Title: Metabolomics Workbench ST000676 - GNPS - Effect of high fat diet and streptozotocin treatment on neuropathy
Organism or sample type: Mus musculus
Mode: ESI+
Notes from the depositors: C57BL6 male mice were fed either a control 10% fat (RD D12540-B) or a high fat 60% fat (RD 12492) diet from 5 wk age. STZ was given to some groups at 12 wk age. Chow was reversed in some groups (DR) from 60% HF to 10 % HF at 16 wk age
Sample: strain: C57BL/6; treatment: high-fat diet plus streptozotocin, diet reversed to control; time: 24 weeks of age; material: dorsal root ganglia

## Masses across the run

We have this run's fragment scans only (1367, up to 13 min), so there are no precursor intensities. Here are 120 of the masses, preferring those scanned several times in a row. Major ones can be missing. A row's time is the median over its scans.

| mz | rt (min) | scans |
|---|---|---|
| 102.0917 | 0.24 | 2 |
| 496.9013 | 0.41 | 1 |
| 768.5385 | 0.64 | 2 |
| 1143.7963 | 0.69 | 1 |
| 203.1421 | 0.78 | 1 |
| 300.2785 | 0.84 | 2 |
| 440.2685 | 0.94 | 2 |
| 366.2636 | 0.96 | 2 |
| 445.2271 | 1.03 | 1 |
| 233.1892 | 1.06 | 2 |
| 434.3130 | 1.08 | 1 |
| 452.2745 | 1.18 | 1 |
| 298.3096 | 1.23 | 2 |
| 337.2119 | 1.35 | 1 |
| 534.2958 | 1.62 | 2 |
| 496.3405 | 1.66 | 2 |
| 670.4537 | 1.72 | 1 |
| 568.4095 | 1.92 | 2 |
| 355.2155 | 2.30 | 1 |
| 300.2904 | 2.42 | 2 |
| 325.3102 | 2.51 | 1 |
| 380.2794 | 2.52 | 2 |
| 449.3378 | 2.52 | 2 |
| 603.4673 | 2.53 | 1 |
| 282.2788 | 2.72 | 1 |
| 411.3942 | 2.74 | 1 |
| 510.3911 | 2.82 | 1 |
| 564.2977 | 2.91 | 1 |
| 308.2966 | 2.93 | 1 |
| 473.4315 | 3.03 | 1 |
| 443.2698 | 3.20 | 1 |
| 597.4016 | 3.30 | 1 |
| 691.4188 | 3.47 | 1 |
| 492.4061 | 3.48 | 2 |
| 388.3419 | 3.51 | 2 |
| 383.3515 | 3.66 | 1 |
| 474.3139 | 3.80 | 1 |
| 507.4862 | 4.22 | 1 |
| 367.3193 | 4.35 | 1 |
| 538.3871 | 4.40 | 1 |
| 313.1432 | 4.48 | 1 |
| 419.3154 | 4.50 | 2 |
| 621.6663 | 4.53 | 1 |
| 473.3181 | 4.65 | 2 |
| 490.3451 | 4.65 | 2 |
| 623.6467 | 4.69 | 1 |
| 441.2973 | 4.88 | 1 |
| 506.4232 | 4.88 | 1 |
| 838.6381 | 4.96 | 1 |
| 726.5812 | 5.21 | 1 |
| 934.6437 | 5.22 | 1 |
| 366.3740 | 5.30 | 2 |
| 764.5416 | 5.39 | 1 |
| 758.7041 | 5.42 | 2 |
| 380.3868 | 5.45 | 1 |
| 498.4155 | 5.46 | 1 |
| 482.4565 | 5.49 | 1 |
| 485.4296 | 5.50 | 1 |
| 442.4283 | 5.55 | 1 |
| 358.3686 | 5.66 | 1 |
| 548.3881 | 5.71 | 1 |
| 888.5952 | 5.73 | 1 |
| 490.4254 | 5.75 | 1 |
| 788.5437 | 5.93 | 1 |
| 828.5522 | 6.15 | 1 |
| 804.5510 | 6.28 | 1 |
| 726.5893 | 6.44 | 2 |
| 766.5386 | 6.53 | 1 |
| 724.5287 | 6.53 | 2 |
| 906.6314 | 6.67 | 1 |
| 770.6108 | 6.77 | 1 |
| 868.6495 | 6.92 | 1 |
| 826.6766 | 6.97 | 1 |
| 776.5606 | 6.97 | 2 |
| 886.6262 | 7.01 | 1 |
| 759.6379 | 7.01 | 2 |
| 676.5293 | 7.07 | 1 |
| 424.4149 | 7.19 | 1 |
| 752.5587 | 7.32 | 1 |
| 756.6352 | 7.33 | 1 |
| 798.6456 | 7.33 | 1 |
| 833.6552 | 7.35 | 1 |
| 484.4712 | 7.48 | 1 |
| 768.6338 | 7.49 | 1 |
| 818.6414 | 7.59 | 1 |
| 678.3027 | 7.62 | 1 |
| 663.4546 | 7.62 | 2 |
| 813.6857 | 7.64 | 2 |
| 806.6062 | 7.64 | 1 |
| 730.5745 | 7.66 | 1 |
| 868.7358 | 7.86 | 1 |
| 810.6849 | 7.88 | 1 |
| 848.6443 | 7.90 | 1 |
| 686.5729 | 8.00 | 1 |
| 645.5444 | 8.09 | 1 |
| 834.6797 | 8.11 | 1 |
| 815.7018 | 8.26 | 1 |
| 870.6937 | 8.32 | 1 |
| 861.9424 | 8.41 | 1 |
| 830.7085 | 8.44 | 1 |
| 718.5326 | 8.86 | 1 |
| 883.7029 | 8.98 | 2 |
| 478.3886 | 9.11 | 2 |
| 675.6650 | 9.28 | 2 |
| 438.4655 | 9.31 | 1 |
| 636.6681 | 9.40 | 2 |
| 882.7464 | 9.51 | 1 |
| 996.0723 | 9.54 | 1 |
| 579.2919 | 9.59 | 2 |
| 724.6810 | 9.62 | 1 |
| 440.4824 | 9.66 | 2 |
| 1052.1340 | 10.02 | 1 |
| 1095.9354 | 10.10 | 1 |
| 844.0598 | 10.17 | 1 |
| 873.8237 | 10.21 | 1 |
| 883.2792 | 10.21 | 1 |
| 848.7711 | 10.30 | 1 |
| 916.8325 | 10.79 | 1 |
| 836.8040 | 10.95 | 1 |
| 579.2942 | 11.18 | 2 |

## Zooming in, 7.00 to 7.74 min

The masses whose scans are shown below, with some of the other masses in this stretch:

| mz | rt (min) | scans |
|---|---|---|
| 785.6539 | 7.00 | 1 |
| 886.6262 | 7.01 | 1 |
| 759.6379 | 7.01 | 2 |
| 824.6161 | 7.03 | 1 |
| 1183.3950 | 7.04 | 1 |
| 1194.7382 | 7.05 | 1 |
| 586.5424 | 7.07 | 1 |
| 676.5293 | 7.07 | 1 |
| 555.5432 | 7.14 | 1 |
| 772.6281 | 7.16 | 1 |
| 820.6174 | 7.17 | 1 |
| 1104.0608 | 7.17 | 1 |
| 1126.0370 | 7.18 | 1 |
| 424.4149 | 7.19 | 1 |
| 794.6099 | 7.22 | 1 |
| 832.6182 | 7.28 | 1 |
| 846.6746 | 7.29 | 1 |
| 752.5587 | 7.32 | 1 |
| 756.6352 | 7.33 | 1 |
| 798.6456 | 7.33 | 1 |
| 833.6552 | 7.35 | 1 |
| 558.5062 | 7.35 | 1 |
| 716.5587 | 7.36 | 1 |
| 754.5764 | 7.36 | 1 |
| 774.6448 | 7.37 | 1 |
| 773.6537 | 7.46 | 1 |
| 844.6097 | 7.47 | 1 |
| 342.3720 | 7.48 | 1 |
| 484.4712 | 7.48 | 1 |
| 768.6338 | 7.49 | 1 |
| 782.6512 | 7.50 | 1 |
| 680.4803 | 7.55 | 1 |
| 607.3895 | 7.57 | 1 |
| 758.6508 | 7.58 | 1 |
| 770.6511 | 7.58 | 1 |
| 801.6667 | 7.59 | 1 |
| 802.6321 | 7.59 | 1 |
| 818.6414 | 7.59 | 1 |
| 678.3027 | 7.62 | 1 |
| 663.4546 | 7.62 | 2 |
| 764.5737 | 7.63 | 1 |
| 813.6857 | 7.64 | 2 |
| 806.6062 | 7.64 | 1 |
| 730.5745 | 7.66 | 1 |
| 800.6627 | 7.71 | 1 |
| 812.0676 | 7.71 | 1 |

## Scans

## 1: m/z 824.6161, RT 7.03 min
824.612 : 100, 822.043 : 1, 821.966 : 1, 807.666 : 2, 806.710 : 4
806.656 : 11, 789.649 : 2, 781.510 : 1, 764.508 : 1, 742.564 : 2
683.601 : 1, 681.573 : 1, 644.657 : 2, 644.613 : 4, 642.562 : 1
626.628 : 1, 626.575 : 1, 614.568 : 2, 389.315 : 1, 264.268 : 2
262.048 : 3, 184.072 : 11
Best ion formula, uncertain: C47H87NO8P+. This scan alone may not settle the call.
Annotated peaks: 184.072: C5H15NO4P+ | 264.268: C18H34N+ | 389.315: C22H46O3P+ | 683.601: C45H79O4+ | 824.612: C47H87NO8P+ precursor

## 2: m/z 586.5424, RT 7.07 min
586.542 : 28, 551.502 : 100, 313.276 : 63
Ion formula C35H72NO5+; adduct and structure open.
Annotated peaks: 313.276: C22H35N+• | 551.502: C35H67O4+ | 586.542: C35H72NO5+ precursor

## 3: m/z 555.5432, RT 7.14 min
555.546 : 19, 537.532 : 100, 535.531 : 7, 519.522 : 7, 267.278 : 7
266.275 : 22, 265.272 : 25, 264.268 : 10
Precursor loses H2O to 537.532. Tentative formulas, best first: C34H71N2O3+ 0.80. If right, neutral C34H70N2O3, [M+H]+. Assuming C34H71N2O3+: fragment formulas: 537.532 C34H69N2O2+, 519.522 C34H67N2O+, 264.268 C18H34N+. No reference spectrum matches.

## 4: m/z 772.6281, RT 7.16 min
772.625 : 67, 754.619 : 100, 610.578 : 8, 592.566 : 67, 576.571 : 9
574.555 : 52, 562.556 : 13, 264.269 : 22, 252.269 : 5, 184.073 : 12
Lipid HexCer 38:1;O3 (C44H85NO9, [M+H]+); chains and positions are not fixed.
Annotated peaks: 252.269: C17H34N+ | 264.269: C18H34N+ | 562.556: C37H72NO2+ | 574.555: C38H72NO2+ | 576.571: C38H74NO2+ | 592.566: C38H74NO3+ | 610.578: C38H76NO4+ | 754.619: C44H84NO8+ | 772.625: C44H86NO9+ precursor

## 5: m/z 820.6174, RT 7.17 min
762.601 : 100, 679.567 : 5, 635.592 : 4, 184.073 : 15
Best ion formula, uncertain: C48H87NO7P+. This scan alone may not settle the call. Some main peaks are unassigned, so the spectrum may be mixed.

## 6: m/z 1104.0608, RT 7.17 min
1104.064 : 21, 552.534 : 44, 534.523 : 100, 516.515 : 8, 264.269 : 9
Best ion formula, uncertain: C70H139N2O6+. Some main peaks are unassigned, so the spectrum may be mixed.

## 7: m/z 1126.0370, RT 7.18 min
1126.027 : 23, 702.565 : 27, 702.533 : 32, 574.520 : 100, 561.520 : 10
Best ion formula, uncertain: C70H138N2NaO6+. This ion alone may not settle the call. Some main peaks are unassigned, so the spectrum may be mixed.

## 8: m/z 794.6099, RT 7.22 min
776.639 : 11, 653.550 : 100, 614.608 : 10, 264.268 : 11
Appears at about the same time as scan 4, and the two masses fit one molecule, C44H85NO9, as [M+H]+ there and [M+Na]+ here. From this scan alone: Likely formula C46H84NO7P ([M+H]+, ion C46H85NO7P+). This scan alone may not settle the call.
Annotated peaks: 264.268: C18H34N+ | 614.608: C38H80NO4+

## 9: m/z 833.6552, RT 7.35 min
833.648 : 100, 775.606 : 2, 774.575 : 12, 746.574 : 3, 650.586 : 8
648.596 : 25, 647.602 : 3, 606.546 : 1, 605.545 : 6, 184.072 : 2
Likely formula C47H91N2O6P ([M+Na]+, ion C47H91N2NaO6P+).
Annotated peaks: 774.575: C44H82NNaO6P+ | 833.648: C47H91N2NaO6P+ precursor

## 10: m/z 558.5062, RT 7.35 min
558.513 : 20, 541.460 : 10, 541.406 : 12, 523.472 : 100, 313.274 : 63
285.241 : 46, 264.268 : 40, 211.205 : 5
Ion formula C33H68NO5+; adduct and structure open.
Annotated peaks: 211.205: C14H27O+ | 264.268: C18H34N+ | 285.241: C17H33O3+ | 313.274: C19H37O3+ | 523.472: C33H63O4+ | 558.513: C33H68NO5+ precursor

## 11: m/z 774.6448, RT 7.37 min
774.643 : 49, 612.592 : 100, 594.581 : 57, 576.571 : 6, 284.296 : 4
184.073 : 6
Probably HexCer 38:0;O3, C44H87NO9, as [M+H]+.
Annotated peaks: 284.296: C18H38NO+ | 576.571: C38H74NO2+ | 594.581: C38H76NO3+ | 612.592: C38H78NO4+ | 774.643: C44H88NO9+ precursor

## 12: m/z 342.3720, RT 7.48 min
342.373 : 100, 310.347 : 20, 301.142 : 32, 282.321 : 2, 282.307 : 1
Best ion formula, uncertain: C22H48NO+.

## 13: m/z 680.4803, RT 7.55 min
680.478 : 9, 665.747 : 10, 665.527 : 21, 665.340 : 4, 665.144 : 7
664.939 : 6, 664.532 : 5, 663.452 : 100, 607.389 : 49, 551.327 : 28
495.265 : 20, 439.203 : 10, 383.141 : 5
[M+NH4]+ of C42H63O4P; best candidate, uncertain: Tris(2,4-di-tert-butylphenyl)phosphate, CC(C)(C)c1ccc(OP(=O)(Oc2ccc(C(C)(C)C)cc2C(C)(C)C)Oc2ccc(C(C)(C)C)cc2C(C)(C)C)c(C(C)(C)C)c1.
Annotated peaks: 383.141: C22H24O4P+ | 439.203: C26H32O4P+ | 495.265: C30H40O4P+ | 551.327: C34H48O4P+ | 607.389: C38H56O4P+ | 663.452: C42H64O4P+ | 680.478: C42H67NO4P+ precursor
Structure candidates for C42H63O4P [M+NH4]+, most likely first: Tris(2,4-di-tert-butylphenyl)phosphate, CC(C)(C)c1ccc(OP(=O)(Oc2ccc(C(C)(C)C)cc2C(C)(C)C)Oc2ccc(C(C)(C)C)cc2C(C)(C)C)c(C(C)(C)C)c1, p=59% | tris(3,5-ditert-butylphenyl) phosphate, CC(C)(C)c1cc(OP(=O)(Oc2cc(C(C)(C)C)cc(C(C)(C)C)c2)Oc2cc(C(C)(C)C)cc(C(C)(C)C)c2)cc(C(C)(C)C)c1, p=4% | other, p=37%

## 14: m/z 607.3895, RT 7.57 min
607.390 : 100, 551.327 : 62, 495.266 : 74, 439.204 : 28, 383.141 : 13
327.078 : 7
Likely formula C38H55O4P ([M+H]+, ion C38H56O4P+).
Annotated peaks: 383.141: C22H24O4P+ | 439.204: C26H32O4P+ | 495.266: C30H40O4P+ | 551.327: C34H48O4P+ | 607.390: C38H56O4P+ precursor
Structure candidates for C38H55O4P [M+H]+, most likely first: CC(C)(C)c1ccc(OP(=O)(Oc2ccc(C(C)(C)C)cc2C(C)(C)C)Oc2ccc(C(C)(C)C)cc2C(C)(C)C)cc1 (in silico), p=16% | (2-tert-butylphenyl) bis(2,4-ditert-butylphenyl) phosphate, CC(C)(C)c1ccc(OP(=O)(Oc2ccccc2C(C)(C)C)Oc2ccc(C(C)(C)C)cc2C(C)(C)C)c(C(C)(C)C)c1, p=4% | other, p=80%

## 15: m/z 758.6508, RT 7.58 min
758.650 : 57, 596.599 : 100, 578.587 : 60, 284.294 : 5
Probably HexCer 38:0;O2, C44H87NO8, as [M+H]+.
Annotated peaks: 284.294: C18H38NO+ | 578.587: C38H76NO2+ | 596.599: C38H78NO3+ | 758.650: C44H88NO8+ precursor

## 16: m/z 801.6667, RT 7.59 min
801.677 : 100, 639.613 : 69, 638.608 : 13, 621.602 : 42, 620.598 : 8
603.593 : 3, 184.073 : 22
Precursor loses C6H10O5 to 639.613, C6H12O6 to 621.602. No formula scored well. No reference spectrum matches.

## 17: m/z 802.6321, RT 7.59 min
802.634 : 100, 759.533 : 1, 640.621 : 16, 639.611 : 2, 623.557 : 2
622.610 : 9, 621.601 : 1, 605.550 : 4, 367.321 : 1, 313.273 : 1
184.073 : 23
phosphatidylcholine; PC 37:1; C45H88NO8P; [M+H]+. Only the total of carbons and double bonds is known.
Annotated peaks: 184.073: C5H15NO4P+ | 313.273: C19H37O3+ | 367.321: C23H43O3+ | 605.550: C39H73O4+ | 622.610: C40H80NO3+ | 623.557: C39H75O5+ | 639.611: C44H79O2+ | 640.621: C40H82NO4+ | 802.634: C45H89NO8P+ precursor

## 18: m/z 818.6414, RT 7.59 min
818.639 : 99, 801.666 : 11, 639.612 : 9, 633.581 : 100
Ion formula C47H90NNaO6P+; adduct and structure open. This ion alone may not settle the call.

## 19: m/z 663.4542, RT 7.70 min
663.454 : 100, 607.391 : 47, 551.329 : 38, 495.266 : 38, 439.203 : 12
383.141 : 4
Appears at about the same time as scan 13, and the two masses fit one molecule, C42H63O4P, as [M+NH4]+ there and [M+H]+ here. C42H63O4P, seen as [M+H]+. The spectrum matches Tris(2,4-di-tert-butylphenyl)phosphate, CC(C)(C)c1ccc(OP(=O)(Oc2ccc(C(C)(C)C)cc2C(C)(C)C)Oc2ccc(C(C)(C)C)cc2C(C)(C)C)c(C(C)(C)C)c1 (MSI level 2).
Annotated peaks: 383.141: C22H24O4P+ | 439.203: C26H32O4P+ | 495.266: C30H40O4P+ | 551.329: C34H48O4P+ | 607.391: C38H56O4P+ | 663.454: C42H64O4P+ precursor

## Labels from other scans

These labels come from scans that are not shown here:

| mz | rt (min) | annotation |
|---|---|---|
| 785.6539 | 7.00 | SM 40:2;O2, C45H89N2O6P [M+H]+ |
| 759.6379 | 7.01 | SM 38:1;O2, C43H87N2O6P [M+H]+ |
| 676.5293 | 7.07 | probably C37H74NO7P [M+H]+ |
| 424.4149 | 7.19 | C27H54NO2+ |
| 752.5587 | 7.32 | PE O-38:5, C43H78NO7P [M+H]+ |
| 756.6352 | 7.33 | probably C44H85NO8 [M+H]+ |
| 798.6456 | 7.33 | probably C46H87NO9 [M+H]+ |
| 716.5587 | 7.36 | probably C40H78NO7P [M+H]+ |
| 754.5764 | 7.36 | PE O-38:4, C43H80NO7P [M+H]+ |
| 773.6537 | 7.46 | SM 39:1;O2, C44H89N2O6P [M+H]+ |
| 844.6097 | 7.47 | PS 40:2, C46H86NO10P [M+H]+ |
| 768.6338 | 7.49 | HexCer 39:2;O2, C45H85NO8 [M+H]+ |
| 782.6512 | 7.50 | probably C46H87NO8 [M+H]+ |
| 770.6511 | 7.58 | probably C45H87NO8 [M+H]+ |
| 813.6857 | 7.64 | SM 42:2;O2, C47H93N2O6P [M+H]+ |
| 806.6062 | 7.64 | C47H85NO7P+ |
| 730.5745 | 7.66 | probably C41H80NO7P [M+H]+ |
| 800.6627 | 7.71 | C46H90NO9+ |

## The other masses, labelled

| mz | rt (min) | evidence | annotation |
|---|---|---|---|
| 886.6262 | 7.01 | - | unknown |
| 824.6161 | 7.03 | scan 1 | tentatively C47H87NO8P+ |
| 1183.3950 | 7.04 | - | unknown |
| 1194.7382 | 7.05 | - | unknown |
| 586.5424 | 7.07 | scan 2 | C35H72NO5+ |
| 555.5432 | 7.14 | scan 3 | unknown |
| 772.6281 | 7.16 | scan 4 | HexCer 38:1;O3, C44H85NO9 [M+H]+ |
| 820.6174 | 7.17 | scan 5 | tentatively C48H87NO7P+ (the spectrum may be mixed) |
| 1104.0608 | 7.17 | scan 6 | tentatively C70H139N2O6+ (the spectrum may be mixed) |
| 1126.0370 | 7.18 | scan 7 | tentatively C70H138N2NaO6+ (the spectrum may be mixed) |
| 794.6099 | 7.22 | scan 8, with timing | probably C46H84NO7P [M+H]+, though it may just be [M+Na]+ of the molecule that gives 772.6281 (HexCer 38:1;O3) |
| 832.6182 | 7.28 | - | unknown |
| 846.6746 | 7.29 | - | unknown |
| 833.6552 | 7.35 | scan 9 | probably C47H91N2O6P [M+Na]+ |
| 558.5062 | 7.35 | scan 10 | C33H68NO5+ |
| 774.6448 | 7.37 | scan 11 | likely HexCer 38:0;O3, C44H87NO9 [M+H]+ |
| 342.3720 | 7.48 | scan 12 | tentatively C22H48NO+ |
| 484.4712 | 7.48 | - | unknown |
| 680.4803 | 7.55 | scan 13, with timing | probably [M+NH4]+ of the molecule that gives 663.4546 (putatively Tris(2,4-di-tert-butylphenyl)phosphate), usually a lab contaminant |
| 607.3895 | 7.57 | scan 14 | probably C38H55O4P [M+H]+ |
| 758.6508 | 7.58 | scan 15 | likely HexCer 38:0;O2, C44H87NO8 [M+H]+ |
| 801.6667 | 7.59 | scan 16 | unknown |
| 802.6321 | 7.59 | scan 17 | PC 37:1, C45H88NO8P [M+H]+ |
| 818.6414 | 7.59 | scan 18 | probably C47H90NNaO6P+ |
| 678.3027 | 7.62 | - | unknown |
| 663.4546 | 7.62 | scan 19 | putatively Tris(2,4-di-tert-butylphenyl)phosphate, C42H63O4P [M+H]+, usually a lab contaminant |
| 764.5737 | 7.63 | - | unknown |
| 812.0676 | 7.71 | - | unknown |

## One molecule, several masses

- At 7.62 min, 2 masses probably come from one molecule, putatively Tris(2,4-di-tert-butylphenyl)phosphate (C42H63O4P), usually a lab contaminant: 663.4546 [M+H]+ and 680.4803 [M+NH4]+.